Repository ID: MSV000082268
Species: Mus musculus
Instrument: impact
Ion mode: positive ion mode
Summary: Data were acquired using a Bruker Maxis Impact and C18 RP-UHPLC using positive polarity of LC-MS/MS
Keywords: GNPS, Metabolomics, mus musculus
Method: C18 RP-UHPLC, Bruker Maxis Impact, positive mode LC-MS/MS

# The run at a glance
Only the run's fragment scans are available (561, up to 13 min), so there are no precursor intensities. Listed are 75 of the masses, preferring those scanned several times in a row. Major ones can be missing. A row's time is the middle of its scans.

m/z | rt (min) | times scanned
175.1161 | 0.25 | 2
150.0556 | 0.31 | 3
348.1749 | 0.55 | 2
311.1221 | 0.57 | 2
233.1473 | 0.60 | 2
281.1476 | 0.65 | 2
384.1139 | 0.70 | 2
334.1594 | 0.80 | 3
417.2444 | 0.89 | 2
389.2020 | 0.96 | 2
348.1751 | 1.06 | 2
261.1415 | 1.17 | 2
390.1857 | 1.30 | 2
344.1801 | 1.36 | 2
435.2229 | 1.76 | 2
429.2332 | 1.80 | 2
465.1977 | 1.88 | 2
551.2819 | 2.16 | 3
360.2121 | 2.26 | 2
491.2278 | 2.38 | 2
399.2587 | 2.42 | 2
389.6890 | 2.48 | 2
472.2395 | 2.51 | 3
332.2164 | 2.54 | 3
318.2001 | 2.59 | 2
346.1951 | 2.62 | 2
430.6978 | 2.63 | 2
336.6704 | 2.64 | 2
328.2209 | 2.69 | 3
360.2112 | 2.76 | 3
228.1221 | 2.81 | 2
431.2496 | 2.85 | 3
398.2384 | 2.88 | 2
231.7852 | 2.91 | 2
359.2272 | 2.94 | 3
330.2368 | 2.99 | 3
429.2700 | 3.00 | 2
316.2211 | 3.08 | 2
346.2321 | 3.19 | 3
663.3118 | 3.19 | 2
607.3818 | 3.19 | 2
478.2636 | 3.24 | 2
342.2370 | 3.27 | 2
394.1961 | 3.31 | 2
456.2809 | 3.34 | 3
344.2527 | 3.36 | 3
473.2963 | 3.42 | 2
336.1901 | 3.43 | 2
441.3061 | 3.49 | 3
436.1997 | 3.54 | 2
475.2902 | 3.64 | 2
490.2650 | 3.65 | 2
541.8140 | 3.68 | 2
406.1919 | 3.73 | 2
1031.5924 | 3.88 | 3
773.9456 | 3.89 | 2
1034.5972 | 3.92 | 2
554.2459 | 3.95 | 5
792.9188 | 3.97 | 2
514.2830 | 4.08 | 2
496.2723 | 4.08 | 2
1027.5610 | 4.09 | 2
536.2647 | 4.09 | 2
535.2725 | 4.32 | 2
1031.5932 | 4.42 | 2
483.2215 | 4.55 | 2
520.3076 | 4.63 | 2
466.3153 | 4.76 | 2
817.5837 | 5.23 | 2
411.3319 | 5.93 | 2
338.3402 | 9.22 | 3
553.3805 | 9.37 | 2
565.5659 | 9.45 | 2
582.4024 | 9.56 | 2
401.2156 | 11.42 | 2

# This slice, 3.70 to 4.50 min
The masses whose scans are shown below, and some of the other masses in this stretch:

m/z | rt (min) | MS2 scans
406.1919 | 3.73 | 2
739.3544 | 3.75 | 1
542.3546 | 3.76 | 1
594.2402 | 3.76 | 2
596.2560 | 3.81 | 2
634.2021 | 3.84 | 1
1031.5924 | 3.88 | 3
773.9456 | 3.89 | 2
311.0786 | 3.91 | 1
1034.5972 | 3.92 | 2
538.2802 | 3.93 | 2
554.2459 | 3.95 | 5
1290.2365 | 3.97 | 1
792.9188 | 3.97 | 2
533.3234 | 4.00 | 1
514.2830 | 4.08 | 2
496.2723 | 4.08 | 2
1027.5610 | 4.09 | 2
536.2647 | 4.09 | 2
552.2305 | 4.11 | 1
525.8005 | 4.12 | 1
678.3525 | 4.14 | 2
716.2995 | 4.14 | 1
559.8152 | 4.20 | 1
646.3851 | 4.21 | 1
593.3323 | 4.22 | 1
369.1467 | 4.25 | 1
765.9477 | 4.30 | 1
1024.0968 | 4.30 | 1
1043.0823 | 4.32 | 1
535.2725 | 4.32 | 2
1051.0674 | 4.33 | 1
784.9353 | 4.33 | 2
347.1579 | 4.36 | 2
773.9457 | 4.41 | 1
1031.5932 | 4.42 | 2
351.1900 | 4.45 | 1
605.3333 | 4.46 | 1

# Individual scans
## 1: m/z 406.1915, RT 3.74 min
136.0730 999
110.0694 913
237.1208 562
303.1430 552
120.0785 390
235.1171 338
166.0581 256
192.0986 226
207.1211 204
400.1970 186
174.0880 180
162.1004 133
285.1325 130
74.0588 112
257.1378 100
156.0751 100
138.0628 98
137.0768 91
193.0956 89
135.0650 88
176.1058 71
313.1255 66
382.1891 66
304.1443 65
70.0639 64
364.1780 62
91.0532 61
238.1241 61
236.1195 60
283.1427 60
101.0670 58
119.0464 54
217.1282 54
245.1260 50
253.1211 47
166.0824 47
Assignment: Low-mass fragments fit 91.0532 C7H7+, 74.0588 C3H8NO+, 70.0639 C4H8N+.

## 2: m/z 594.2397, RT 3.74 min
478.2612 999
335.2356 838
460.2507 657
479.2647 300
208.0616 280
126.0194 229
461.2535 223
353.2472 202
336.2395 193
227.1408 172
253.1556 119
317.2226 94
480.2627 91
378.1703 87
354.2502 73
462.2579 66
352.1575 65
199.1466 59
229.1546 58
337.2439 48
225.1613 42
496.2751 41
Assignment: C26H44NO10S2+; most likely C26H43NO10S2 as [M+H]+. No structure assigned. Class: Steroids and steroid derivatives.
Peaks: 317.2226 C24H29+; 253.1556 C18H21O+; 229.1546 C16H21O+; 227.1408 C16H19O+; 225.1613 C17H21+; 208.0616 C7H14NO4S+; 199.1466 C15H19+; 126.0194 C2H8NO3S+
Structure candidates for C26H43NO10S2 [M+H]+, most likely first: CC(CCC(=O)NCCS(=O)(=O)O)C1CCC2C3C(=O)CC4CC(OS(=O)(=O)O)CCC4(C)C3CC(O)C12C (in silico) (0.04); CC(CCC(=O)NCCS(=O)(=O)O)C1CCC2C3C(OS(=O)(=O)O)CC4CC(=O)CCC4(C)C3CC(O)C12C (in silico) (0.03); CC(CCC(=O)NCCS(=O)(=O)O)C1CCC2C3C(O)CC4CC(=O)CCC4(C)C3CC(OS(=O)(=O)O)C12C (in silico) (0.03); other (0.90)

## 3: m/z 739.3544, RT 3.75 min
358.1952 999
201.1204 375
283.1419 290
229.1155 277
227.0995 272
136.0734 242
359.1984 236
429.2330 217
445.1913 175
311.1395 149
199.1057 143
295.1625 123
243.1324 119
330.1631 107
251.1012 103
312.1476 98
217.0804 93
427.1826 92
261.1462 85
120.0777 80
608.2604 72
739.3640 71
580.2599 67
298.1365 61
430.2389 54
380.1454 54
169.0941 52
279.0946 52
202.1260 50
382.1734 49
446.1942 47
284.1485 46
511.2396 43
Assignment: Formula candidates: C36H56N2O12P+, score 0.09.

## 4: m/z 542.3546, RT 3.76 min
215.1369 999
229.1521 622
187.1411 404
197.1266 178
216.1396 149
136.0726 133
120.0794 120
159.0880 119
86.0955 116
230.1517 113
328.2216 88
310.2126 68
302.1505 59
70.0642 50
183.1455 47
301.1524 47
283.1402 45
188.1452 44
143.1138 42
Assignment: C26H48N5O7+; most likely C26H47N5O7 as [M+H]+. No structure assigned.
Peaks: 283.1402 C17H19N2O2+; 230.1517 C15H20NO+; 229.1521 C11H21N2O3+; 215.1369 C10H19N2O3+; 197.1266 C10H17N2O2+; 187.1411 C9H19N2O2+; 120.0794 C8H10N+; 86.0955 C5H12N+; 70.0642 C4H8N+

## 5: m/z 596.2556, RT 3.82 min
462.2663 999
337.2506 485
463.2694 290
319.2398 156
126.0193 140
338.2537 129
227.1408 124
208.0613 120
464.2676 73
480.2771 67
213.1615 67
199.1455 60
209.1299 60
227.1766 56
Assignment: [M+H]+ of C26H45NO10S2; a weak lead is 3-Sulfocholyltaurine, CC(CCC(=O)NCCS(=O)(=O)O)C1CCC2C3C(O)CC4CC(OS(=O)(=O)O)CCC4(C)C3CC(O)C12C or something close to it. Class: Steroids and steroid derivatives.
Peaks: 227.1766 C17H23+; 227.1408 C16H19O+; 213.1615 C16H21+; 209.1299 C16H17+; 208.0613 C7H14NO4S+; 199.1455 C15H19+; 126.0193 C2H8NO3S+
Structure candidates for C26H45NO10S2 [M+H]+, most likely first: 3-Sulfocholyltaurine, CC(CCC(=O)NCCS(=O)(=O)O)C1CCC2C3C(O)CC4CC(OS(=O)(=O)O)CCC4(C)C3CC(O)C12C (0.40); CC(CCC(=O)NCCS(=O)(=O)O)C1CCC2C3C(OS(=O)(=O)O)CC4CC(O)CCC4(C)C3CC(O)C12C (0.13); CC(CCC(=O)NCCS(=O)(=O)O)C1CCC2C3C(OS(=O)(=O)O)C(O)C4CC(O)CCC4(C)C3CCC12C (0.06); other (0.41)

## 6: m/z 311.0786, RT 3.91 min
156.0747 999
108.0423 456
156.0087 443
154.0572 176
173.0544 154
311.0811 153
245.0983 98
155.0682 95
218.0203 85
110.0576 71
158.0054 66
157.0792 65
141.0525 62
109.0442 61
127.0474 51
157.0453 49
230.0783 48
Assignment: Likely Sulfadimethoxine, COc1cc(NS(=O)(=O)c2ccc(N)cc2)nc(OC)n1 (C12H14N4O4S, [M+H]+). Class: Benzene and substituted derivatives.
Peaks: 218.0203 C6H8N3O4S+ from *S(=O)(=O)Nc1cc(OC)nc(OC)n1; 173.0544 C6H9N2O4+; 156.0747 C6H10N3O2+ from *Nc1cc(OC)nc(OC)n1; 156.0087 C6H6NO2S+ from *S(=O)(=O)c1ccc(N)cc1; 155.0682 C8H11O3+; 141.0525 C7H9O3+; 108.0423 C6H6NO+
Structure candidates for C12H14N4O4S [M+H]+, most likely first: Sulfadimethoxine, COc1cc(NS(=O)(=O)c2ccc(N)cc2)nc(OC)n1 (0.78); sulphamoprine, COc1cc(OC)nc(NS(=O)(=O)c2ccc(N)cc2)n1 (0.09); Sulfadoxine, COc1ncnc(NS(=O)(=O)c2ccc(N)cc2)c1OC (0.05); other (0.08)

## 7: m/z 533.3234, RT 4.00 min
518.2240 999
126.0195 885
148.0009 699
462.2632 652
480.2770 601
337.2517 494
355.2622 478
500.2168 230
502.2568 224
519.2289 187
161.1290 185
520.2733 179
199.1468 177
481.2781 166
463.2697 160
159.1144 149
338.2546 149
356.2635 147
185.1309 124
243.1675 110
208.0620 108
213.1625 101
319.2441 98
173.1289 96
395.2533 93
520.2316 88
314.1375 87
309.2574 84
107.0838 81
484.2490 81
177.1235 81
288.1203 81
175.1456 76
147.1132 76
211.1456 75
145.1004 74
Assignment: The ion is C26H49N2O7S+. Class: Steroids and steroid derivatives.
Peaks: 462.2632 C26H40NO4S+; 395.2533 C18H39N2O5S+; 355.2622 C21H39O2S+; 337.2517 C21H37OS+; 314.1375 C15H24NO4S+; 309.2574 C20H37S+; 288.1203 C16H18NO4+; 243.1675 C12H23N2O3+; 213.1625 C16H21+; 211.1456 C16H19+; 208.0620 C7H14NO4S+; 199.1468 C15H19+; 185.1309 C14H17+; 175.1456 C13H19+; 159.1144 C12H15+; 145.1004 C11H13+; 107.0838 C8H11+

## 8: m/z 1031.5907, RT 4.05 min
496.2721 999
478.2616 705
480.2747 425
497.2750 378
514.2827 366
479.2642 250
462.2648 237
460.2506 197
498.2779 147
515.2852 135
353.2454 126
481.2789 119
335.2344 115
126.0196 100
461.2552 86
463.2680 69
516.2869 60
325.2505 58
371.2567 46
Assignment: Tentative composition C52H91N2O14S2+.

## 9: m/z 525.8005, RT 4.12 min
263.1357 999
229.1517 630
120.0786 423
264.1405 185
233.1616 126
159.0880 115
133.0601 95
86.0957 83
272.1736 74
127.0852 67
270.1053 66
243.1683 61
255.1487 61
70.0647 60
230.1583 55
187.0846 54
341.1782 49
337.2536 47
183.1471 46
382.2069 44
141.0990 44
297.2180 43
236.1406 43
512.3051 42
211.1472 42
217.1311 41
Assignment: Low-mass fragments fit 86.0957 C5H12N+, 70.0647 C4H8N+.

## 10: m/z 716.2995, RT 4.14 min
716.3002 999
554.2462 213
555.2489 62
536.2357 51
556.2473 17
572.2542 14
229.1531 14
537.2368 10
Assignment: Neutral losses: C6H10O5 to 554.2462, C6H12O6 to 536.2357.

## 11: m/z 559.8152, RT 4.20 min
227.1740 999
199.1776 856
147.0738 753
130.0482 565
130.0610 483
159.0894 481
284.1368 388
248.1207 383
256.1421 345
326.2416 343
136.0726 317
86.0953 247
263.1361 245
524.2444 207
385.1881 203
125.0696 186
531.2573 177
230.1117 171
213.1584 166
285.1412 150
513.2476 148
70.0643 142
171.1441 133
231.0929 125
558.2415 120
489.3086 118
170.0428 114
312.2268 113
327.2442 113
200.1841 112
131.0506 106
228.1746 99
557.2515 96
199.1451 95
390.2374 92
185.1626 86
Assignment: Low-mass fragments fit 159.0894 C10H11N2+, 147.0738 C5H11N2O3+, 130.0482 C5H8NO3+, 86.0953 C5H12N+, 70.0643 C4H8N+. Commonly read as 159.0894 (tryptophan immonium), 86.0953 (leucine or isoleucine immonium), though other structures fit.

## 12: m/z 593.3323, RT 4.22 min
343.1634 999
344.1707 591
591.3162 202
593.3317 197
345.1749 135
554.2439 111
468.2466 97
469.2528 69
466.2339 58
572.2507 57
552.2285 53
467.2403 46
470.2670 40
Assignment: C33H45N4O6+; most likely C33H44N4O6 as [M+H]+. No structure assigned. Class: Tetrapyrroles and derivatives.
Peaks: 593.3317 precursor; 470.2670 C31H36NO3+; 469.2528 C28H37O6+; 466.2339 C31H32NO3+; 344.1707 C22H22N3O+
Structure candidates for C33H44N4O6 [M+H]+, most likely first: CCC1=C(C)C(=O)NC1CC1=NC(=Cc2[nH]c(CC3NC(=O)C(CC)C3C)c(C)c2CCC(=O)O)C(CCC(=O)O)=C1C (in silico) (0.12); CCC=C(C)C(Cc1[nH]c(C=C2N=C(CC3NC(=O)C(C)=C3CC)C(C)=C2CCC(=O)O)c(CCC(=O)O)c1C)NC=O (0.04); other (0.84)

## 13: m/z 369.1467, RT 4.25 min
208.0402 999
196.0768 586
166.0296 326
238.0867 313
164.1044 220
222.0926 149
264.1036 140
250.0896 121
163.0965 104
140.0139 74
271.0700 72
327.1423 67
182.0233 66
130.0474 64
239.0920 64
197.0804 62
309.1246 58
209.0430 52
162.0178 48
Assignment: Formula candidates: C17H25N2O5S+, score 0.18.

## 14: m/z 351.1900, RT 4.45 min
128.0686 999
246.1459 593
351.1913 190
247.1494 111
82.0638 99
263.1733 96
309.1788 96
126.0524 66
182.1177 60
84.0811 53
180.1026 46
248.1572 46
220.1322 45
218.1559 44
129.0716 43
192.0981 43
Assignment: Tentative composition C18H27N2O5+. Class: Carboxylic acids and derivatives.
Peaks: 351.1913 precursor; 309.1788 C16H25N2O4+ loss of C2H2O; 263.1733 C15H23N2O2+ loss of C3H4O3; 246.1459 C15H20NO2+; 220.1322 C13H18NO2+; 128.0686 C6H10NO2+; 126.0524 C6H8NO2+; 84.0811 C5H10N+; 82.0638 C5H8N+

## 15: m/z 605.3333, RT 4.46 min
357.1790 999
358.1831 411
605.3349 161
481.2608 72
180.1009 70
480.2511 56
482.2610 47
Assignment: C34H45N4O6+; most likely C34H44N4O6 as [M+H]+. No structure assigned. Class: Tetrapyrroles and derivatives. This scan alone may not settle the call.
Peaks: 481.2608 C28H37N2O5+; 480.2511 C32H34NO3+; 180.1009 C10H14NO2+
Structure candidates for C34H44N4O6 [M+H]+, most likely first: C=CC1=C(C)C(Cc2[nH]c(CC3N=C(CC4NC(=O)C(C)C4=CC)C(C)=C3CCC(=O)O)c(CCC(=O)OC)c2C)NC1=O (0.10); other (0.90)

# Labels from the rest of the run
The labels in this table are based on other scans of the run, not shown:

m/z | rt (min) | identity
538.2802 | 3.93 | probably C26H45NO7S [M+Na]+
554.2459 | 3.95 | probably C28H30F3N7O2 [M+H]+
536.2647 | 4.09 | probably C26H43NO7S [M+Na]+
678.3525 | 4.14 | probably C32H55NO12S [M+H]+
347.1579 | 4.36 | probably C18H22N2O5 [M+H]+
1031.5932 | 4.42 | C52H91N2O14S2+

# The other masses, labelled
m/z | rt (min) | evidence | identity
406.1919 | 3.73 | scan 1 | unassigned
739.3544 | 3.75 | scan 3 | unassigned
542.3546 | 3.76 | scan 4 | probably C26H47N5O7 [M+H]+
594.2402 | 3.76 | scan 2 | probably C26H43NO10S2 [M+H]+
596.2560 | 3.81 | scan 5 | tentatively 3-Sulfocholyltaurine or an isomer, C26H45NO10S2 [M+H]+
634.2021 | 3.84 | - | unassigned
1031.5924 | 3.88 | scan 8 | tentatively C52H91N2O14S2+
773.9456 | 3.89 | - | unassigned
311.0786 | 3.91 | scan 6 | likely Sulfadimethoxine, C12H14N4O4S [M+H]+, often an added standard
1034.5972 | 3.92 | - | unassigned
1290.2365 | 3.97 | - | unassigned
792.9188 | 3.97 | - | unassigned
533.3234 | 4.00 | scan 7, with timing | probably [M+NH4]+ of the molecule that gives 538.2802 (C26H45NO7S)
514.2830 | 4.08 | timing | probably [M+H]+ of the molecule that gives 536.2647 (C26H43NO7S)
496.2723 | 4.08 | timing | probably [M+H-H2O]+ of the molecule that gives 536.2647 (C26H43NO7S)
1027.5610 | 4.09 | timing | probably [2M+H]+ of the molecule that gives 536.2647 (C26H43NO7S)
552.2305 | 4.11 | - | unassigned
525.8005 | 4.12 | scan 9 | unassigned
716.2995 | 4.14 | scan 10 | unassigned
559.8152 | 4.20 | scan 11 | unassigned
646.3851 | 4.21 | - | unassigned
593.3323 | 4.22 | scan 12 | probably C33H44N4O6 [M+H]+
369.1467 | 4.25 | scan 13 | unassigned
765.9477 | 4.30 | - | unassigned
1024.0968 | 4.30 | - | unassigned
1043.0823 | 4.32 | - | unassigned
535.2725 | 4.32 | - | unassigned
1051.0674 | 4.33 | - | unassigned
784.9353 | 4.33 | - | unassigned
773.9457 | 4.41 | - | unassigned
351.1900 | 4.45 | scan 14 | tentatively C18H27N2O5+
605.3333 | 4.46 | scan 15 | probably C34H44N4O6 [M+H]+

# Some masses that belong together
- At 3.93 min, 2 masses probably come from one molecule, C26H45NO7S: 538.2802 [M+Na]+ and 533.3234 [M+NH4]+.
- At 4.09 min, 4 masses probably come from one molecule, C26H43NO7S: 536.2647 [M+Na]+, 514.2830 [M+H]+, 496.2723 [M+H-H2O]+ and 1027.5610 [2M+H]+.